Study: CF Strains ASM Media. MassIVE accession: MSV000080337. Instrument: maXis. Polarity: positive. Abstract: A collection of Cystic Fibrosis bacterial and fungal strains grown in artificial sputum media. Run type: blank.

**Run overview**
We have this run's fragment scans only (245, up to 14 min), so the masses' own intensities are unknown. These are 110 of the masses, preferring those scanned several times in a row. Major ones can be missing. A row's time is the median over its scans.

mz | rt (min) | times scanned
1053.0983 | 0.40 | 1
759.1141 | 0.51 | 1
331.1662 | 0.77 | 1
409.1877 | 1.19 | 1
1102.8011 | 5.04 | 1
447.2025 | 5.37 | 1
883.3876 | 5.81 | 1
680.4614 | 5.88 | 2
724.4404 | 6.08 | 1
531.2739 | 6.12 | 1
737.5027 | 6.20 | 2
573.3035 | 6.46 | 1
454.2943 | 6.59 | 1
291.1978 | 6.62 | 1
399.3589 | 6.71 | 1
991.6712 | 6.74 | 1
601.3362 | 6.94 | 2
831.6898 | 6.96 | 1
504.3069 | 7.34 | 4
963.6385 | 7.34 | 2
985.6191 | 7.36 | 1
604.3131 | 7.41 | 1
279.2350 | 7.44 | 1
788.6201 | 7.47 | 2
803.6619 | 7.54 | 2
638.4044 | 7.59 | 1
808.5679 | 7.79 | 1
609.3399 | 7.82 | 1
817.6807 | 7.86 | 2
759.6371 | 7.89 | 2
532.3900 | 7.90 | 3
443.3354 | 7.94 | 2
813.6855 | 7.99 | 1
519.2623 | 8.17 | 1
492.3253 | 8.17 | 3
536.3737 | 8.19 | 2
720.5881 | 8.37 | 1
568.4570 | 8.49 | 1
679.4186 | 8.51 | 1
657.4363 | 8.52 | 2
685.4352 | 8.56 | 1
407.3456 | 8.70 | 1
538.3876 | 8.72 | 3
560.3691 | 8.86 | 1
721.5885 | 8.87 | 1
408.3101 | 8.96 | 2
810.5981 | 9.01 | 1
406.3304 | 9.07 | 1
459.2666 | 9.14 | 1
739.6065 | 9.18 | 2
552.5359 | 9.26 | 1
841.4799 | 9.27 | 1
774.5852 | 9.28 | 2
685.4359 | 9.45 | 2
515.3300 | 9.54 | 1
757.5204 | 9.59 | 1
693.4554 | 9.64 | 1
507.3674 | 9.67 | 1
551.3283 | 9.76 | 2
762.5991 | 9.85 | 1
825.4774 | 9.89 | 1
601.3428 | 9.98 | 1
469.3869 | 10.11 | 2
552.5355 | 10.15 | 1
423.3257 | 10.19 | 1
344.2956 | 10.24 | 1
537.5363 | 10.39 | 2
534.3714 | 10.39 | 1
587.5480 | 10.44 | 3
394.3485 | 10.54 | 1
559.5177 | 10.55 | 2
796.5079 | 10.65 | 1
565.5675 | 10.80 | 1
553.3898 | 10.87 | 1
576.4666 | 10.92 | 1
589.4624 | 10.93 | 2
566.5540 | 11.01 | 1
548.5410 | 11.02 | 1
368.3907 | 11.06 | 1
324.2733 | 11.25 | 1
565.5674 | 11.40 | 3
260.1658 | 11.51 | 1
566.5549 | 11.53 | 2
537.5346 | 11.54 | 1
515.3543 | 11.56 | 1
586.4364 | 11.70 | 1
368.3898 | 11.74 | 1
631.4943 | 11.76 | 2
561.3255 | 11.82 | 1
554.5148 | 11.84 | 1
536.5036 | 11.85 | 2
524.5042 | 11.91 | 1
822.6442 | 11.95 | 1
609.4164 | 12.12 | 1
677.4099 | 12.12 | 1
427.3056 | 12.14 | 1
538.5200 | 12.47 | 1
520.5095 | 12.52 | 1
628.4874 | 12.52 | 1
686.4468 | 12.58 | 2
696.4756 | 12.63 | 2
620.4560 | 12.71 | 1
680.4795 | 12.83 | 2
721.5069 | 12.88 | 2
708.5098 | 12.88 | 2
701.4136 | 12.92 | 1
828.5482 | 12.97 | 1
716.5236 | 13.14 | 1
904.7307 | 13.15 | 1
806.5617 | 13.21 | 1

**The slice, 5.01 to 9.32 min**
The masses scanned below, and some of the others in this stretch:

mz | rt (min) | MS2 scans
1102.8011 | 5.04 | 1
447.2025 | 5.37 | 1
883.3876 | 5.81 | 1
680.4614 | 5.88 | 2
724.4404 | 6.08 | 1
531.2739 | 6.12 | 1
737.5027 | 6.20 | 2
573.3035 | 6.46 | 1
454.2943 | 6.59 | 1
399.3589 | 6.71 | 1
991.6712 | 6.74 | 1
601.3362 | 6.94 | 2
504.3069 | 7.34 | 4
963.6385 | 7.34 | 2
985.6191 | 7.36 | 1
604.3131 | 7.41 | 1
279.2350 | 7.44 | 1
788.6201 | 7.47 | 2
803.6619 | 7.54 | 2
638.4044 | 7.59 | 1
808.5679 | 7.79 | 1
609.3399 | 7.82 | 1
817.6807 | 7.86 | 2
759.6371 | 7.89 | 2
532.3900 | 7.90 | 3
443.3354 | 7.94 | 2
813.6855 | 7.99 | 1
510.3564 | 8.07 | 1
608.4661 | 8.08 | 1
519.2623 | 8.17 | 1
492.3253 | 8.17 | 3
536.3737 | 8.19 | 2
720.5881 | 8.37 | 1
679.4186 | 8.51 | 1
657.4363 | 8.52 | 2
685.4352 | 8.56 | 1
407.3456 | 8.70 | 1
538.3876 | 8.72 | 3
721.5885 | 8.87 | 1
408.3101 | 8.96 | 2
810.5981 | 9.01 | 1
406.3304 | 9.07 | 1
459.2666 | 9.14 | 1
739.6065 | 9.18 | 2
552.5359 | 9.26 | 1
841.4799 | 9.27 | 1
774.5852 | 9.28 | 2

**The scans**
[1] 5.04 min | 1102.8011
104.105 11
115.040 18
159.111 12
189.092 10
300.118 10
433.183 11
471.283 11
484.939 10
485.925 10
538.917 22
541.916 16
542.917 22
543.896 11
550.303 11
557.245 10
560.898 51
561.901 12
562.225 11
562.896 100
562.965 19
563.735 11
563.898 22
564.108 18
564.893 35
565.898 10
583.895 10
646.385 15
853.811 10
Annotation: Unassigned.

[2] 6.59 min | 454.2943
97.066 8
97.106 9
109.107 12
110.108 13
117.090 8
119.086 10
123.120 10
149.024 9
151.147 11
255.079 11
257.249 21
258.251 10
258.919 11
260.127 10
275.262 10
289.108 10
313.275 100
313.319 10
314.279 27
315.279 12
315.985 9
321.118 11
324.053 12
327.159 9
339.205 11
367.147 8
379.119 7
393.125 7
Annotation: lysophosphatidylethanolamine; LPE 16:0; C21H44NO7P; [M+H]+. The spectrum gives chain length, not branching or attachment site.
Fragment ions: m/z 327.159 C13H28O7P+; m/z 313.275 C19H37O3+; m/z 260.127 C8H23NO6P+; m/z 257.249 C16H33O2+; m/z 151.147 C11H19+; m/z 149.024 C8H5O3+; m/z 119.086 C9H11+; m/z 117.090 C6H13O2+

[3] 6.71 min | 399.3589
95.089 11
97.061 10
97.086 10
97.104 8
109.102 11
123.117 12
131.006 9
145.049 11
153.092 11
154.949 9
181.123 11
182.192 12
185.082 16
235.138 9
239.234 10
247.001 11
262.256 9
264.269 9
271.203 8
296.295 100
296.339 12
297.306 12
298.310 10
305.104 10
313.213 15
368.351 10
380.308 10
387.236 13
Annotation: Likely formula C23H46N2O3 ([M+H]+, ion C23H47N2O3+). Class: Carboxylic acids and derivatives.
Fragment ions: m/z 298.310 C19H40NO+; m/z 296.295 C19H38NO+; m/z 271.203 C14H27N2O3+; m/z 264.269 C18H34N+; m/z 182.192 C12H24N+; m/z 181.123 C11H17O2+; m/z 153.092 C9H13O2+; m/z 123.117 C9H15+; m/z 109.102 C8H13+
Chance of each structure for C23H46N2O3 [M+H]+: pendecamaine, CCCCCCCCCCCCCCCC(=O)NCCC[N+](C)(C)CC(=O)[O-], p=0.49; something else, p=0.51

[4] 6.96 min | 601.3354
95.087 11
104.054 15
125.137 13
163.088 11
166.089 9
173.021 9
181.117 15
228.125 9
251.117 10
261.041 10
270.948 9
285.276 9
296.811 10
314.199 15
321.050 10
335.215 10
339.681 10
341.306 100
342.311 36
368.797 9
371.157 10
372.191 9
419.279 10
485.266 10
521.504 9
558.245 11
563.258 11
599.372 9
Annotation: Tentatively the lipid LPI 18:0 (C27H53O12P, [M+H]+).
Fragment ions: m/z 485.266 C25H42O7P+; m/z 419.279 C25H39O5+; m/z 341.306 C21H41O3+; m/z 261.041 C13H9O6+; m/z 173.021 C3H10O6P+; m/z 95.087 C7H11+

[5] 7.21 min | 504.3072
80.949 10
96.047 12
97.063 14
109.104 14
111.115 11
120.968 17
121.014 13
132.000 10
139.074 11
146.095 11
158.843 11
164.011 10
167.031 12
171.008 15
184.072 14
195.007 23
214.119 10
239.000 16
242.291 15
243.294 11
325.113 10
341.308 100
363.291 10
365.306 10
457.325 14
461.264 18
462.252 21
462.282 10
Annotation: Best ion formula, uncertain: C23H48NNaO7P+. A better scan would help confirm this.
Fragment ions: m/z 461.264 C21H43NaO7P+; m/z 341.308 C21H41O3+; m/z 120.968 C2H2O4P+; m/z 97.063 C4H10NaO+

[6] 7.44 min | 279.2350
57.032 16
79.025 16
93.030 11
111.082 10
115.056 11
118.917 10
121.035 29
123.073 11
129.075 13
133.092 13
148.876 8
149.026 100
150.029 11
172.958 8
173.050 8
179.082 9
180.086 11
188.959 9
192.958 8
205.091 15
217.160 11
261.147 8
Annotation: Low-mass fragments fit 111.082 C7H11O+, 57.032 C3H5O+.

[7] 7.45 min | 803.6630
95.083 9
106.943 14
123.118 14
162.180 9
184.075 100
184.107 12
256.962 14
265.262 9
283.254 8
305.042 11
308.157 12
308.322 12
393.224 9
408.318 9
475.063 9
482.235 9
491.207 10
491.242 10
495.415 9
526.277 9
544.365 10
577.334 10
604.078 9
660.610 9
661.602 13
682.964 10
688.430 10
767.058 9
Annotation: Best ion formula, uncertain: C45H92N2O7P+.
Fragment ions: m/z 265.262 C17H33N2+; m/z 184.075 C12H10NO+; m/z 123.118 C9H15+

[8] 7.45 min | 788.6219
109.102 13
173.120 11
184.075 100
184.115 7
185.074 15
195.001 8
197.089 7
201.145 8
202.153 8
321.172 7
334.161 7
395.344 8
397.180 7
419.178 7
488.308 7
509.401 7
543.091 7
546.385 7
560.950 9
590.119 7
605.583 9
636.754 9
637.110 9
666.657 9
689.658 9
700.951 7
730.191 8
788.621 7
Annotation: Tentatively the lipid PC 36:1 (C44H86NO8P, [M+H]+). A better scan would help confirm this.
Fragment ions: m/z 788.621 precursor; m/z 109.102 C8H13+

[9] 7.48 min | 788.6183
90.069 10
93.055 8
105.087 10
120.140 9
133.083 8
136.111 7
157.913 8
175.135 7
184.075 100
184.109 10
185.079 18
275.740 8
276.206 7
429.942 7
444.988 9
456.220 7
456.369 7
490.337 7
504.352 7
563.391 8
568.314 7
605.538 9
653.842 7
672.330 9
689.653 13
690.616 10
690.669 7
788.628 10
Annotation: Fragments are those of a phosphatidylcholine. Mass fits PC 36:1, C44H86NO8P, as [M+H]+.
Fragment ions: m/z 690.616 C40H85NO5P+; m/z 456.369 C26H50NO5+; m/z 184.109 C6H19NO3P+; m/z 184.075 C12H10NO+; m/z 93.055 C3H9O3+

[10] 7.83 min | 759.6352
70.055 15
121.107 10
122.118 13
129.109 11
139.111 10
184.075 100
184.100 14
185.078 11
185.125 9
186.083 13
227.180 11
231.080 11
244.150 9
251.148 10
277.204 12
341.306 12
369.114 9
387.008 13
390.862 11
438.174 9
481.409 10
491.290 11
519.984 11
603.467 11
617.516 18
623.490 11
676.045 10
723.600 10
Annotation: [M+H]+ of SM 38:1;O2, C43H87N2O6P (rule-based lipid annotation). Only the total of carbons and double bonds is known.
Fragment ions: m/z 481.409 C25H58N2O4P+; m/z 227.180 C17H23+; m/z 139.111 C9H15O+

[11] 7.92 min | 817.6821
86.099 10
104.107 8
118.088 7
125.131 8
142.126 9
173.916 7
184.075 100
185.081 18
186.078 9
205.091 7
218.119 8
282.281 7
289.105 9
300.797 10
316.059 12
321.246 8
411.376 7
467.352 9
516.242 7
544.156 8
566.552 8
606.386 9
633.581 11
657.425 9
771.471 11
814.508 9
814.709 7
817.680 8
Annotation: Likely formula C46H90NO7P ([M+NH4]+, ion C46H94N2O7P+).
Fragment ions: m/z 817.680 precursor; m/z 566.552 C36H72NO3+; m/z 467.352 C24H52O6P+; m/z 282.281 C18H36NO+; m/z 218.119 C13H16NO2+; m/z 185.081 C9H13O4+; m/z 104.107 C5H14NO+

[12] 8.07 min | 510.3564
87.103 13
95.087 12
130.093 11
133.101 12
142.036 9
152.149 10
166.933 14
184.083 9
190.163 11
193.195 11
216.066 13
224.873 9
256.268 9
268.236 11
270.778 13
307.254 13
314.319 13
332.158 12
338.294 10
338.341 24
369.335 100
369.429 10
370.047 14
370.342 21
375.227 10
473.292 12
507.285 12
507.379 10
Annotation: Lipid: LPE 20:0 (C25H52NO7P, [M+H]+).
Fragment ions: m/z 369.335 C23H45O3+; m/z 338.341 C22H44NO+; m/z 193.195 C14H25+; m/z 133.101 C10H13+; m/z 95.087 C7H11+

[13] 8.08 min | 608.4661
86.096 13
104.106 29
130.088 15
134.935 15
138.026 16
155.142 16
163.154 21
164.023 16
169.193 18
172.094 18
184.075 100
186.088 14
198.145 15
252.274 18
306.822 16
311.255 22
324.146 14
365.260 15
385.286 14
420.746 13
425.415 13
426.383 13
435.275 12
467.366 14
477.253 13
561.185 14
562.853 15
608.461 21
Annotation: Level 3: LPC 24:0 | C32H66NO7P | [M+H]+. Branching and the place of the chain on the backbone are not determined.
Fragment ions: m/z 608.461 precursor; m/z 425.415 C31H53+; m/z 186.088 C5H17NO4P+; m/z 155.142 C10H19O+; m/z 104.106 C5H14NO+; m/z 86.096 C5H12N+

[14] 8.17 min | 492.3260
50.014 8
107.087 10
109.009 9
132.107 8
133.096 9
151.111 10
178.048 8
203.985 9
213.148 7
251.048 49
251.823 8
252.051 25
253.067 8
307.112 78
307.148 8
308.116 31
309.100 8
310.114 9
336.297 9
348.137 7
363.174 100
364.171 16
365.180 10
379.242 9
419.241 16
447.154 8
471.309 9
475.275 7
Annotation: Best ion formula, uncertain: C30H42N3O3+. A better scan would help confirm this.

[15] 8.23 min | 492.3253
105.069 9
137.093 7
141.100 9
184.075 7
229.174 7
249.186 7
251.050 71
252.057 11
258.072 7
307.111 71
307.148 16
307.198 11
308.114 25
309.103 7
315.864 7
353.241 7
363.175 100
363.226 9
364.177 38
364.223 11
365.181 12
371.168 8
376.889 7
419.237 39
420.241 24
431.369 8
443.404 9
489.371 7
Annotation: Best ion formula, uncertain: C30H42N3O3+. A better scan would help confirm this.

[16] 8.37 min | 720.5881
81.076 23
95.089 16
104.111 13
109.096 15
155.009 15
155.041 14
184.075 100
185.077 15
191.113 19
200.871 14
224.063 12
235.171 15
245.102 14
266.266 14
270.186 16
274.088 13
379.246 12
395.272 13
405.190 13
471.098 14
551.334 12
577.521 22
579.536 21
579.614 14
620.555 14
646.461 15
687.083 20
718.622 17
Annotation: [M+H]+ of PC O-32:0, C40H82NO7P (rule-based lipid annotation). Only the total of carbons and double bonds is known.
Fragment ions: m/z 579.536 C37H71O4+; m/z 577.521 C37H69O4+; m/z 270.186 C18H24NO+; m/z 235.171 C15H23O2+; m/z 184.075 C12H10NO+

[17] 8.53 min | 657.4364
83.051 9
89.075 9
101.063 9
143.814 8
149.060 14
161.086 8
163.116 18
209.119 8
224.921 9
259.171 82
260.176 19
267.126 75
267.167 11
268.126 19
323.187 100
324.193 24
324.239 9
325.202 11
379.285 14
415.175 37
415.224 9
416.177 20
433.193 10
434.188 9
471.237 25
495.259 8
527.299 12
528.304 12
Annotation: Likely formula C39H60O8 ([M+H]+, ion C39H61O8+).
Fragment ions: m/z 527.299 C31H43O7+; m/z 471.237 C27H35O7+; m/z 415.175 C23H27O7+; m/z 379.285 C23H39O4+; m/z 325.202 C18H29O5+; m/z 323.187 C18H27O5+; m/z 259.171 C17H23O2+; m/z 209.119 C12H17O3+; m/z 149.060 C9H9O2+
Chance of each structure for C39H60O8 [M+H]+: CC(C)(C)c1cc(CCC(=O)OCC(CO)(CO)COC(=O)CCc2cc(C(C)(C)C)c(O)c(C(C)(C)C)c2)cc(C(C)(C)C)c1O, p=0.45; CC(C)(C)c1cc(CCC(=O)OCC(C)(COC(=O)CCc2cc(C(C)(C)C)c(O)c(C(C)(C)C)c2)C(O)O)cc(C(C)(C)C)c1O, p=0.06; CC(C)(C)c1cc(CCC(=O)OCOCCCOCOC(=O)CCc2cc(C(C)(C)C)c(O)c(C(C)(C)C)c2)cc(C(C)(C)C)c1O, p=0.04; something else, p=0.45

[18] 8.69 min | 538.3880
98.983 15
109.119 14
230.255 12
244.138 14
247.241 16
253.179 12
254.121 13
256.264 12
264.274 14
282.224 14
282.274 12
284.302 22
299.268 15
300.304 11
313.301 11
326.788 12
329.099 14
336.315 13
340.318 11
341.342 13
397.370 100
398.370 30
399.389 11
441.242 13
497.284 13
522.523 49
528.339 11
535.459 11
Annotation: Best ion formula, uncertain: C27H57NO7P+. Class: Glycerophospholipids.
Fragment ions: m/z 397.370 C25H49O3+; m/z 341.342 C22H45O2+; m/z 340.318 C21H42NO2+; m/z 282.224 C20H28N+; m/z 256.264 C16H34NO+; m/z 253.179 C15H25O3+; m/z 247.241 C18H31+; m/z 98.983 H4O4P+

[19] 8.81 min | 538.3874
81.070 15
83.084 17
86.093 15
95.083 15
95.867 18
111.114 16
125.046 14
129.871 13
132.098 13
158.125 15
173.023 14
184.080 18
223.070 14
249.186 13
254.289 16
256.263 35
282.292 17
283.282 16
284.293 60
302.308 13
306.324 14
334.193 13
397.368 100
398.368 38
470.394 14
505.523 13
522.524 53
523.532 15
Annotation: Lipid: LPE 22:0 (C27H56NO7P, [M+H]+). The spectrum gives chain length, not branching or attachment site.
Fragment ions: m/z 397.368 C25H49O3+; m/z 284.293 C18H38NO+; m/z 256.263 C16H34NO+; m/z 249.186 C16H25O2+; m/z 81.070 C6H9+

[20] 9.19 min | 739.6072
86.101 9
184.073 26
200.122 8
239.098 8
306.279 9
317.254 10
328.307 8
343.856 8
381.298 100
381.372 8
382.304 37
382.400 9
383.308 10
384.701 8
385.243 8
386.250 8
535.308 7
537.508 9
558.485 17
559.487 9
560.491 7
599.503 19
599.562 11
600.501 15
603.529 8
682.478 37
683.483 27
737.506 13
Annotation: Composition C42H84NaO8+; not identified further. A better scan would help confirm this.
Fragment ions: m/z 603.529 C37H72NaO4+; m/z 599.562 C37H75O5+; m/z 381.372 C25H49O2+

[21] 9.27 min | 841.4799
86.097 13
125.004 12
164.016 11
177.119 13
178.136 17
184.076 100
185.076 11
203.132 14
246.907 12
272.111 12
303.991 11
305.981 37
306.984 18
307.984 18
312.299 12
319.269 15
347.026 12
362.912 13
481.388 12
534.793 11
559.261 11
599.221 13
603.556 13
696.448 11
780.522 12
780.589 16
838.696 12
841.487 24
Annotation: Low-mass fragments fit 86.097 C5H12N+.

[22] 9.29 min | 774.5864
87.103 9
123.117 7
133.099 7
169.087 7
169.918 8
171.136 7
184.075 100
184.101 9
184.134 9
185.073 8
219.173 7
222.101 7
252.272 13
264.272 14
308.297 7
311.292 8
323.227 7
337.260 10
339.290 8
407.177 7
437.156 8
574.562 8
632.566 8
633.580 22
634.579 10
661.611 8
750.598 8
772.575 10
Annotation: Low-mass fragments fit 123.117 C9H15+.

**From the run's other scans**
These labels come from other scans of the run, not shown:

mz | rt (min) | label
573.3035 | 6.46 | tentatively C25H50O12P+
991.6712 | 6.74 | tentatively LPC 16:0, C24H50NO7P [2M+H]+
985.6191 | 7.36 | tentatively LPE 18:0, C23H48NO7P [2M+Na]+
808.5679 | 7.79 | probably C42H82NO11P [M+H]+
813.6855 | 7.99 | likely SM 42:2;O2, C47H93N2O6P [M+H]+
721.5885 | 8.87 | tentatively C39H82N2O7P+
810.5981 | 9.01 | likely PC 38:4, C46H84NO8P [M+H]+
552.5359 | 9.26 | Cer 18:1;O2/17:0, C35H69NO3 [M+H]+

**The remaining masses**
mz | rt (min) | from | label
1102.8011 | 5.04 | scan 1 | unlabelled
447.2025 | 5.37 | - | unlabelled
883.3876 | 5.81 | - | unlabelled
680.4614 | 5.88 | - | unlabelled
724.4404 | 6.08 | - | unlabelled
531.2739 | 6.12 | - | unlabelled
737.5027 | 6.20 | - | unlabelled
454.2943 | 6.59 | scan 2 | LPE 16:0, C21H44NO7P [M+H]+
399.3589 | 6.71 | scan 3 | probably C23H46N2O3 [M+H]+
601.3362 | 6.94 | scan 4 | tentatively LPI 18:0, C27H53O12P [M+H]+
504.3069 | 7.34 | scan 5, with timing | probably [M+Na]+ of the molecule that gives 985.6191 (tentatively LPE 18:0)
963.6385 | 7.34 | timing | probably [2M+H]+ of the molecule that gives 985.6191 (tentatively LPE 18:0)
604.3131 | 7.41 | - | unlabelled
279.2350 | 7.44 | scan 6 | unlabelled
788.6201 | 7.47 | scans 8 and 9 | PC 36:1, C44H86NO8P [M+H]+
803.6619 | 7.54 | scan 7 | tentatively C45H92N2O7P+
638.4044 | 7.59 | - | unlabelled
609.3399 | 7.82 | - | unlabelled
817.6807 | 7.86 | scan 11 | probably C46H90NO7P [M+NH4]+
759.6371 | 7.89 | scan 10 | SM 38:1;O2, C43H87N2O6P [M+H]+
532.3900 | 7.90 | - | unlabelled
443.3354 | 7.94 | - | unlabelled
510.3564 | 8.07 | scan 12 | LPE 20:0, C25H52NO7P [M+H]+
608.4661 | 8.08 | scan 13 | LPC 24:0, C32H66NO7P [M+H]+
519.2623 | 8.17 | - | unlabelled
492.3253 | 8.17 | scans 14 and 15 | tentatively C30H42N3O3+
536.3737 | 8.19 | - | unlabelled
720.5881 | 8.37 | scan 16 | PC O-32:0, C40H82NO7P [M+H]+
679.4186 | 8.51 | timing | probably [M+Na]+ of the molecule that gives 657.4363 (C39H60O8)
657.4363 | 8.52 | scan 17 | probably C39H60O8 [M+H]+
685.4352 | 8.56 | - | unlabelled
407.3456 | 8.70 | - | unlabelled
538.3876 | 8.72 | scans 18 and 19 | LPE 22:0, C27H56NO7P [M+H]+
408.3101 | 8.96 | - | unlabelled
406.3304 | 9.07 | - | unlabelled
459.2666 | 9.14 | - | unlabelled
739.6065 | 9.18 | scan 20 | probably C42H84NaO8+
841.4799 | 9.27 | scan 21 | unlabelled
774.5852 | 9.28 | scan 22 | unlabelled

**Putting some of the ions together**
- At 7.36 min, 3 masses probably come from one molecule, tentatively LPE 18:0 (C23H48NO7P): 985.6191 [2M+Na]+, 504.3069 [M+Na]+ and 963.6385 [2M+H]+.
- At 8.52 min, 2 masses probably come from one molecule, C39H60O8: 657.4363 [M+H]+ and 679.4186 [M+Na]+.